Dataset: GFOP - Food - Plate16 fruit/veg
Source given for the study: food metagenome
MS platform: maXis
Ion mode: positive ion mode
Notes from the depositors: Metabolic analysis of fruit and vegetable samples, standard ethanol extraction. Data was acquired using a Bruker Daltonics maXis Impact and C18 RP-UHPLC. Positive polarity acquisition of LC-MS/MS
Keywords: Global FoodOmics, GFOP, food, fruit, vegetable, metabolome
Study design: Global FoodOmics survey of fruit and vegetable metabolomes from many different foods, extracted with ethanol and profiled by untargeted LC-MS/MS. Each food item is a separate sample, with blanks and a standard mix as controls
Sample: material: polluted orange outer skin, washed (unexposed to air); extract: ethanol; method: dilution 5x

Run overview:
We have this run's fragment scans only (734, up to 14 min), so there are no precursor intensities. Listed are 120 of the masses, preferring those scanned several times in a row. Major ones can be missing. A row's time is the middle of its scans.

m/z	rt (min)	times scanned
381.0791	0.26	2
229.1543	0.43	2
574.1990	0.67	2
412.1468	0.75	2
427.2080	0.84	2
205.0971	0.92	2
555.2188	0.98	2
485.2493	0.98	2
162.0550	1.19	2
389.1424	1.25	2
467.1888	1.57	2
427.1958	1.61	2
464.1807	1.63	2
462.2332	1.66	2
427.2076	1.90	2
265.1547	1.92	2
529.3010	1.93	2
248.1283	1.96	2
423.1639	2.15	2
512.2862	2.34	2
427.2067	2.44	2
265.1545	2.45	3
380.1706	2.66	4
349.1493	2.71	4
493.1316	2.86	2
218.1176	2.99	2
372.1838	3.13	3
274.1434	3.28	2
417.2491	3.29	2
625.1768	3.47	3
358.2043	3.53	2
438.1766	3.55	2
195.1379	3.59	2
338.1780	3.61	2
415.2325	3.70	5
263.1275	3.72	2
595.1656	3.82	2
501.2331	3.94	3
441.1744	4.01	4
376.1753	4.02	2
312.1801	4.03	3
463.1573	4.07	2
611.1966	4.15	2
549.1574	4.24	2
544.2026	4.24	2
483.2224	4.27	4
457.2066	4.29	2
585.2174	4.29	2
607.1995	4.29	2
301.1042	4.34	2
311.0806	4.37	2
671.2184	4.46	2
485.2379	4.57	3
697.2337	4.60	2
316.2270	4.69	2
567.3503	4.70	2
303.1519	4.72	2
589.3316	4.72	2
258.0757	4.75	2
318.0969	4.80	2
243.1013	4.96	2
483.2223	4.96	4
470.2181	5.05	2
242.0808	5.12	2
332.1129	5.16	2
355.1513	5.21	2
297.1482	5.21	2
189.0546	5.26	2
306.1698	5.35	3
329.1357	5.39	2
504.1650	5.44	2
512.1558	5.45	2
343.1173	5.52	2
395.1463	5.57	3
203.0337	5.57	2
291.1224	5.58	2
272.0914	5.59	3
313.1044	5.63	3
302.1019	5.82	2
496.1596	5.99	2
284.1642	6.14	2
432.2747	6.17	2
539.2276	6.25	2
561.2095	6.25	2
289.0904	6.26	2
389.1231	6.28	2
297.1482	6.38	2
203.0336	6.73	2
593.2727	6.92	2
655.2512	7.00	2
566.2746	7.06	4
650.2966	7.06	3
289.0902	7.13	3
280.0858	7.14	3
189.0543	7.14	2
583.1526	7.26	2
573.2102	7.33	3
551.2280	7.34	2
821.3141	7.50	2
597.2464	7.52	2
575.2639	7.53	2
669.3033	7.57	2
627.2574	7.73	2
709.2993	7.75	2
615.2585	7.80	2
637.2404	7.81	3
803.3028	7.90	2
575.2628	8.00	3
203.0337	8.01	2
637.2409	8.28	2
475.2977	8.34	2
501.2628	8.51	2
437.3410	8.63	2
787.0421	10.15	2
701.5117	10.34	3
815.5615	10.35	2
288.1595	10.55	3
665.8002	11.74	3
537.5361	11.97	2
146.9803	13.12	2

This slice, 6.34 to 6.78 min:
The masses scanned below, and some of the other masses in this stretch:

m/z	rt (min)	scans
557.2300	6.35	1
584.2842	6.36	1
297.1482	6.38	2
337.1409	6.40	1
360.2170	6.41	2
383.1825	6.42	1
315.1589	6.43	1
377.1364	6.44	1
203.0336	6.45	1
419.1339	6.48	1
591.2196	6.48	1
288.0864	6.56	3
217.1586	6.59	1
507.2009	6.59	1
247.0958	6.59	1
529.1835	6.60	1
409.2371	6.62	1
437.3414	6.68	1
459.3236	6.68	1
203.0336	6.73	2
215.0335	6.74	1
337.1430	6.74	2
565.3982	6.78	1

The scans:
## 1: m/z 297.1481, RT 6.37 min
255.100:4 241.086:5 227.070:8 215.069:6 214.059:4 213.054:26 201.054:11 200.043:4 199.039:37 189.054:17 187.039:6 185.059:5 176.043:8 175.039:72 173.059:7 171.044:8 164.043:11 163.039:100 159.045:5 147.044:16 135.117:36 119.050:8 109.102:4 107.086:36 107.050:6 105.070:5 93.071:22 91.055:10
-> Composition C19H21O3+; not identified further. Confidence 1.00. Class: Prenol lipids.
Annotated peaks:
- 241.086: C15H13O3+ (C4H8 lost)
- 227.070: C14H11O3+ (C5H10 lost)
- 213.054: C13H9O3+ (C6H12 lost)
- 201.054: C12H9O3+ (C7H12 lost)
- 199.039: C12H7O3+ (C7H14 lost)
- 189.054: C11H9O3+
- 187.039: C11H7O3+
- 175.039: C10H7O3+
- 173.059: C11H9O2+
- 171.044: C11H7O2+
- 163.039: C9H7O3+
- 159.045: C10H7O2+
- 147.044: C9H7O2+
- 135.117: C10H15+
- 119.050: C8H7O+
- 109.102: C8H13+
- 107.086: C8H11+
- 107.050: C7H7O+
- 105.070: C8H9+
- 91.055: C7H7+

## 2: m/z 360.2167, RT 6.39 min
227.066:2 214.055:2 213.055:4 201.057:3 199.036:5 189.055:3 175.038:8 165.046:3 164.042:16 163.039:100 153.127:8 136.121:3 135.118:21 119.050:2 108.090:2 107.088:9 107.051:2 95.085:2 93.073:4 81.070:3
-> Composition C21H30NO4+; not identified further. Confidence 0.91. Class: Benzodioxoles. A better scan would help confirm this.
Annotated peaks:
- 163.039: C9H7O3+
- 153.127: C10H17O+

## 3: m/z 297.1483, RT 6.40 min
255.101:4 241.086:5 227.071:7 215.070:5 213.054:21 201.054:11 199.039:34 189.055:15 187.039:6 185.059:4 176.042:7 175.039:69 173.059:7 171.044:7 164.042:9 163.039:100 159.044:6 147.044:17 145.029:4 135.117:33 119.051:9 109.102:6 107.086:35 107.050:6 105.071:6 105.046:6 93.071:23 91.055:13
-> Composition C19H21O3+; not identified further. Confidence 1.00. Class: Prenol lipids.
Annotated peaks:
- 241.086: C15H13O3+ (C4H8 lost)
- 227.071: C14H11O3+ (C5H10 lost)
- 215.070: C13H11O3+ (C6H10 lost)
- 213.054: C13H9O3+ (C6H12 lost)
- 201.054: C12H9O3+ (C7H12 lost)
- 199.039: C12H7O3+ (C7H14 lost)
- 189.055: C11H9O3+
- 187.039: C11H7O3+
- 185.059: C12H9O2+
- 175.039: C10H7O3+
- 173.059: C11H9O2+
- 171.044: C11H7O2+
- 163.039: C9H7O3+
- 159.044: C10H7O2+
- 147.044: C9H7O2+
- 135.117: C10H15+
- 109.102: C8H13+
- 107.086: C8H11+
- 107.050: C7H7O+
- 105.071: C8H9+
- 93.071: C7H9+

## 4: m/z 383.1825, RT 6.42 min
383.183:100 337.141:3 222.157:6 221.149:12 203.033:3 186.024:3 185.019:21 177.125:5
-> Composition C21H28NaO5+; not identified further. Another ion of the same compound would help confirm this.

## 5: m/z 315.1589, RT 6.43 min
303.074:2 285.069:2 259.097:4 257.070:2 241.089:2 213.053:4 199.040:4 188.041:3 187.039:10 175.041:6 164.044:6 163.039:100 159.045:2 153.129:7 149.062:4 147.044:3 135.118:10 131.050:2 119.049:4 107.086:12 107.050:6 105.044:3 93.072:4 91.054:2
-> C19H23O4+; most likely C19H22O4 as [M+H]+. No structure assigned. Confidence 0.72.
Candidates, with the chance of each:
- CC(=CCOc1ccc2ccc(=O)oc2c1)CCC1OC1(C)C as [M+H]+ (12%)
- Marmin, CC(=CCOc1ccc2ccc(=O)oc2c1)CCC(O)C(C)(C)O as [M+H-H2O]+ (12%)
- C=C(C)C(O)CCC(C)=CCOc1ccc2ccc(=O)oc2c1 as [M+H]+ (6%)
- 7-(8-hydroxy-3,7-dimethylocta-2,6-dienoxy)chromen-2-one, CC(=CCCC(C)=CCOc1ccc2ccc(=O)oc2c1)CO as [M+H]+ (3%)
- something else (67%)
Annotated peaks:
- 187.039: C11H7O3+
- 163.039: C9H7O3+
- 135.118: C10H15+
- 107.086: C8H11+
- 107.050: C7H7O+

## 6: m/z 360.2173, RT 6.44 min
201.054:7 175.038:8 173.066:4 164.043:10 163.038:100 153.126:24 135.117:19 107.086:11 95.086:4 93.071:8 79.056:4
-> C21H30NO4+; most likely C21H26O4 as [M+NH4]+. No structure assigned. Confidence 0.96.
Candidates for C21H26O4 [M+NH4]+, with the chance of each:
- CCOC(C)(C)C=CCC(C)=CCOc1ccc2ccc(=O)oc2c1 (in silico) (14%)
- something else (86%)
Annotated peaks:
- 175.038: C10H7O3+
- 163.038: C9H7O3+
- 135.117: C10H15+
- 107.086: C8H11+
- 93.071: C7H9+

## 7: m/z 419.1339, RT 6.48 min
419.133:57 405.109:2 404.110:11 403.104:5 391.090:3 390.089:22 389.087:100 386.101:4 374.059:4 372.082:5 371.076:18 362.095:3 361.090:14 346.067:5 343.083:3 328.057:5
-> [M+H]+ of C21H22O9; a weak lead is 7-Hydroxy-3,3',4',5,6,8-hexamethoxyflavone, COc1ccc(-c2oc3c(OC)c(O)c(OC)c(OC)c3c(=O)c2OC)cc1OC or something close to it. Confidence 0.53. Class: Flavonoids.
Annotated peaks:
- 419.133: C21H23O9+ precursor
- 404.110: C20H20O9+•
- 403.104: C20H19O9+ (CH4 lost)
- 389.087: C19H17O9+ (C2H6 lost)
- 371.076: C19H15O8+

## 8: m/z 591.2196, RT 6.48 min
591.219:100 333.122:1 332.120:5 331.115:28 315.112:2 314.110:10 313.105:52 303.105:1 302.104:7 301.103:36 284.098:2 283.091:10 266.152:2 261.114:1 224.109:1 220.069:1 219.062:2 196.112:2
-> C31H36NaO10+; most likely C31H36O10 as [M+Na]+. No structure assigned. Confidence 0.87.
Annotated peaks:
- 591.219: C31H36NaO10+ precursor
- 331.115: C16H20NaO6+
- 313.105: C16H18NaO5+

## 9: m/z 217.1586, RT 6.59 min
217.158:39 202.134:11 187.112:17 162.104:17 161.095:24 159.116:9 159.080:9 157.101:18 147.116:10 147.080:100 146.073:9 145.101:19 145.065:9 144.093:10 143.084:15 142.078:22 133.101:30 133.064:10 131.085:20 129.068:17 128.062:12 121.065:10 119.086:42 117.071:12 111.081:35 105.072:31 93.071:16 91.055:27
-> Composition C15H21O+; not identified further. Confidence 1.00.
Annotated peaks:
- 217.158: C15H21O+ precursor
- 187.112: C13H15O+ (C2H6 lost)
- 162.104: C11H14O+•
- 159.116: C12H15+ (C3H6O lost)
- 159.080: C11H11O+ (C4H10 lost)
- 157.101: C12H13+ (C3H8O lost)
- 147.116: C11H15+ (C4H6O lost)
- 147.080: C10H11O+ (C5H10 lost)
- 145.101: C11H13+ (C4H8O lost)
- 145.065: C10H9O+ (C5H12 lost)
- 144.093: C11H12+•
- 142.078: C11H10+•
- 133.101: C10H13+ (C5H8O lost)
- 133.064: C9H9O+ (C6H12 lost)
- 131.085: C10H11+ (C5H10O lost)
- 128.062: C10H8+•
- 121.065: C8H9O+ (C7H12 lost)
- 119.086: C9H11+ (C6H10O lost)
- 117.071: C9H9+
- 111.081: C7H11O+
- 91.055: C7H7+

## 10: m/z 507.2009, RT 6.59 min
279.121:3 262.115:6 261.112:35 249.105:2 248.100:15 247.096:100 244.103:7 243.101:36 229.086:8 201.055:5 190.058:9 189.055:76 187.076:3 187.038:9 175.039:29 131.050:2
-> Composition C29H31O8+; not identified further. Confidence 0.96. Class: Coumarins and derivatives.
Annotated peaks:
- 261.112: C15H17O4+
- 247.096: C14H15O4+
- 243.101: C15H15O3+
- 229.086: C14H13O3+
- 201.055: C12H9O3+
- 189.055: C11H9O3+
- 187.038: C11H7O3+
- 175.039: C10H7O3+

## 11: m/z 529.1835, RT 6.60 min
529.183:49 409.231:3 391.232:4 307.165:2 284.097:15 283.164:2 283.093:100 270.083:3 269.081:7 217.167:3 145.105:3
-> C29H30NaO8+; most likely C29H30O8 as [M+Na]+. No structure assigned. Confidence 0.83. Class: Coumarins and derivatives. Another ion of the same compound would help confirm this.
Annotated peaks:
- 529.183: C29H30NaO8+ precursor
- 283.093: C15H16NaO4+
- 269.081: C16H13O4+

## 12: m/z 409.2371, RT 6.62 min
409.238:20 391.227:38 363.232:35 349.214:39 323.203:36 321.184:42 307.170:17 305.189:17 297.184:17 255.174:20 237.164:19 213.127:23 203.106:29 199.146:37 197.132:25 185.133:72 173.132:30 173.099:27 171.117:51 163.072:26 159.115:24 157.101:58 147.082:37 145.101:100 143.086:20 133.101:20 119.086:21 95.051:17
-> Best ion formula, uncertain: C26H33O4+. Confidence 0.79.
Annotated peaks:
- 409.238: C26H33O4+ precursor
- 391.227: C26H31O3+ (H2O lost)
- 363.232: C25H31O2+ (CH2O2 lost)
- 321.184: C22H25O2+ (C4H8O2 lost)
- 307.170: C21H23O2+
- 305.189: C22H25O+
- 297.184: C20H25O2+
- 255.174: C18H23O+
- 237.164: C18H21+
- 213.127: C15H17O+
- 203.106: C13H15O2+
- 197.132: C15H17+
- 185.133: C14H17+
- 173.132: C13H17+
- 171.117: C13H15+
- 157.101: C12H13+
- 145.101: C11H13+
- 143.086: C11H11+
- 133.101: C10H13+
- 119.086: C9H11+

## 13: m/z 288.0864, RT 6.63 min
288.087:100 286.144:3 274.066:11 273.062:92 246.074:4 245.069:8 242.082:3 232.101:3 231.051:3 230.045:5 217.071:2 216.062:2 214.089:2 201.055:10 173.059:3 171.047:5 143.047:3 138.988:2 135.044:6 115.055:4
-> C15H14NO5+; most likely C15H13NO5 as [M+H]+. No structure assigned. Confidence 0.96.
Annotated peaks:
- 288.087: C15H14NO5+ precursor
- 273.062: C14H11NO5+•
- 230.045: C12H8NO4+ (C3H6O lost)
- 201.055: C12H9O3+ (C3H5NO2 lost)
- 135.044: C8H7O2+
- 115.055: C9H7+

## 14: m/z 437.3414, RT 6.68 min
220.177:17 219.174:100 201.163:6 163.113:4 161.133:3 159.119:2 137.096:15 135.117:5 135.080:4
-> Composition C30H45O2+; not identified further. Confidence 1.00. Class: Prenol lipids.
Annotated peaks:
- 219.174: C15H23O+
- 201.163: C15H21+
- 137.096: C9H13O+
- 135.117: C10H15+

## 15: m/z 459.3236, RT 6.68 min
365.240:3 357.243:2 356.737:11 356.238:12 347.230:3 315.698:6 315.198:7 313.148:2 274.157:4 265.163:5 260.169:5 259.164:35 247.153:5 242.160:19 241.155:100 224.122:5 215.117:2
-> Composition C30H44NaO2+; not identified further. Another ion of the same compound would help confirm this. Confidence 0.98.
Annotated peaks:
- 241.155: C15H22NaO+

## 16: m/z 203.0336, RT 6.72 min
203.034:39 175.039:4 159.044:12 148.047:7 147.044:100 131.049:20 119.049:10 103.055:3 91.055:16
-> Composition C11H7O4+; not identified further. Confidence 1.00. Class: Coumarins and derivatives.
Annotated peaks:
- 203.034: C11H7O4+ precursor
- 159.044: C10H7O2+ (CO2 lost)
- 147.044: C9H7O2+ (C2O2 lost)
- 131.049: C9H7O+ (C2O3 lost)
- 119.049: C8H7O+ (C3O3 lost)

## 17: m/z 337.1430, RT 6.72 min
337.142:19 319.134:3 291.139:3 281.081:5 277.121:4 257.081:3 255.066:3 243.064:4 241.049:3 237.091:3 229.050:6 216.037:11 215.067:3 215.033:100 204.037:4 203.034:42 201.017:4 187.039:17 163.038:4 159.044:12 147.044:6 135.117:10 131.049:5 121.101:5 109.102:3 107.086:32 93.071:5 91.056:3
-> Composition C21H21O4+; not identified further. Confidence 1.00.
Annotated peaks:
- 337.142: C21H21O4+ precursor
- 281.081: C17H13O4+ (C4H8 lost)
- 243.064: C14H11O4+ (C7H10 lost)
- 229.050: C13H9O4+
- 215.033: C12H7O4+
- 203.034: C11H7O4+
- 187.039: C11H7O3+
- 163.038: C9H7O3+
- 159.044: C10H7O2+
- 147.044: C9H7O2+
- 135.117: C10H15+
- 131.049: C9H7O+
- 121.101: C9H13+
- 107.086: C8H11+

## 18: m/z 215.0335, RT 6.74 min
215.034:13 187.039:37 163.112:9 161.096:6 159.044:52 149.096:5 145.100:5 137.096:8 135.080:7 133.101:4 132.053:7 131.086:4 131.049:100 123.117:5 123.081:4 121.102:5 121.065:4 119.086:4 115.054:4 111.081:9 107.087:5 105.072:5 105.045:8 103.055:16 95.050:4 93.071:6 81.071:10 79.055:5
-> C12H7O4+; most likely C12H6O4 as [M+H]+. No structure assigned. A better scan would help confirm this. Confidence 0.77.
Candidates for C12H6O4 [M+H]+, with the chance of each:
- pyrano[3,2-h]chromene-2,9-dione, O=c1ccc2ccc3ccc(=O)oc3c2o1 (11%)
- 7-oxofuro[3,2-g]chromene-2-carbaldehyde, O=Cc1cc2cc3ccc(=O)oc3cc2o1 (10%)
- something else (79%)
Annotated peaks:
- 215.034: C12H7O4+ precursor
- 187.039: C11H7O3+ (CO lost)
- 159.044: C10H7O2+ (C2O2 lost)
- 131.049: C9H7O+ (C3O3 lost)

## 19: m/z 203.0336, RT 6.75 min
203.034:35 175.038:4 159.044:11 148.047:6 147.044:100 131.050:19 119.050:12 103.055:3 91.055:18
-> Composition C11H7O4+; not identified further. Confidence 1.00. Class: Coumarins and derivatives.
Annotated peaks:
- 203.034: C11H7O4+ precursor
- 159.044: C10H7O2+ (CO2 lost)
- 147.044: C9H7O2+ (C2O2 lost)
- 131.050: C9H7O+ (C2O3 lost)
- 119.050: C8H7O+ (C3O3 lost)

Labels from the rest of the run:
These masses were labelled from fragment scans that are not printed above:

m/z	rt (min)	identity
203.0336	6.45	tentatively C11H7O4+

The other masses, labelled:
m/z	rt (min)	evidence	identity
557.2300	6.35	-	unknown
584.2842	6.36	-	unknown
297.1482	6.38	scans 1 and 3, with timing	probably [M+H-H2O]+ of the molecule that gives 315.1589 (C19H22O4)
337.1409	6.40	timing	probably [M+Na]+ of the molecule that gives 315.1589 (C19H22O4)
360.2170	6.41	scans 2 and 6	probably C21H26O4 [M+NH4]+
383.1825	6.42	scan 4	probably C21H28NaO5+
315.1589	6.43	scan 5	probably C19H22O4 [M+H]+
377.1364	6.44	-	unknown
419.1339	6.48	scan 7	tentatively 7-Hydroxy-3,3',4',5,6,8-hexamethoxyflavone or an isomer, C21H22O9 [M+H]+
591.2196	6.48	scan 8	probably C31H36O10 [M+Na]+
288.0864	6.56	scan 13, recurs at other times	probably C15H13NO5 [M+H]+ (perhaps background, or a peak's tail)
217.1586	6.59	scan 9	C15H21O+
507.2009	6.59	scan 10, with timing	probably [M+H]+ of the molecule that gives 529.1835 (C29H30O8)
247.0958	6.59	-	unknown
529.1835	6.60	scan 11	probably C29H30O8 [M+Na]+
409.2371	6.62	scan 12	tentatively C26H33O4+
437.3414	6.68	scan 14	C30H45O2+
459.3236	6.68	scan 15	probably C30H44NaO2+
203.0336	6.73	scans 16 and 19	C11H7O4+
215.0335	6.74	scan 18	probably C12H6O4 [M+H]+
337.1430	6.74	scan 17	C21H21O4+
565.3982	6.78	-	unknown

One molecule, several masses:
- At 6.43 min, 3 masses probably come from one molecule, C19H22O4: 315.1589 [M+H]+, 337.1409 [M+Na]+ and 297.1482 [M+H-H2O]+.
- At 6.60 min, 2 masses probably come from one molecule, C29H30O8: 529.1835 [M+Na]+ and 507.2009 [M+H]+.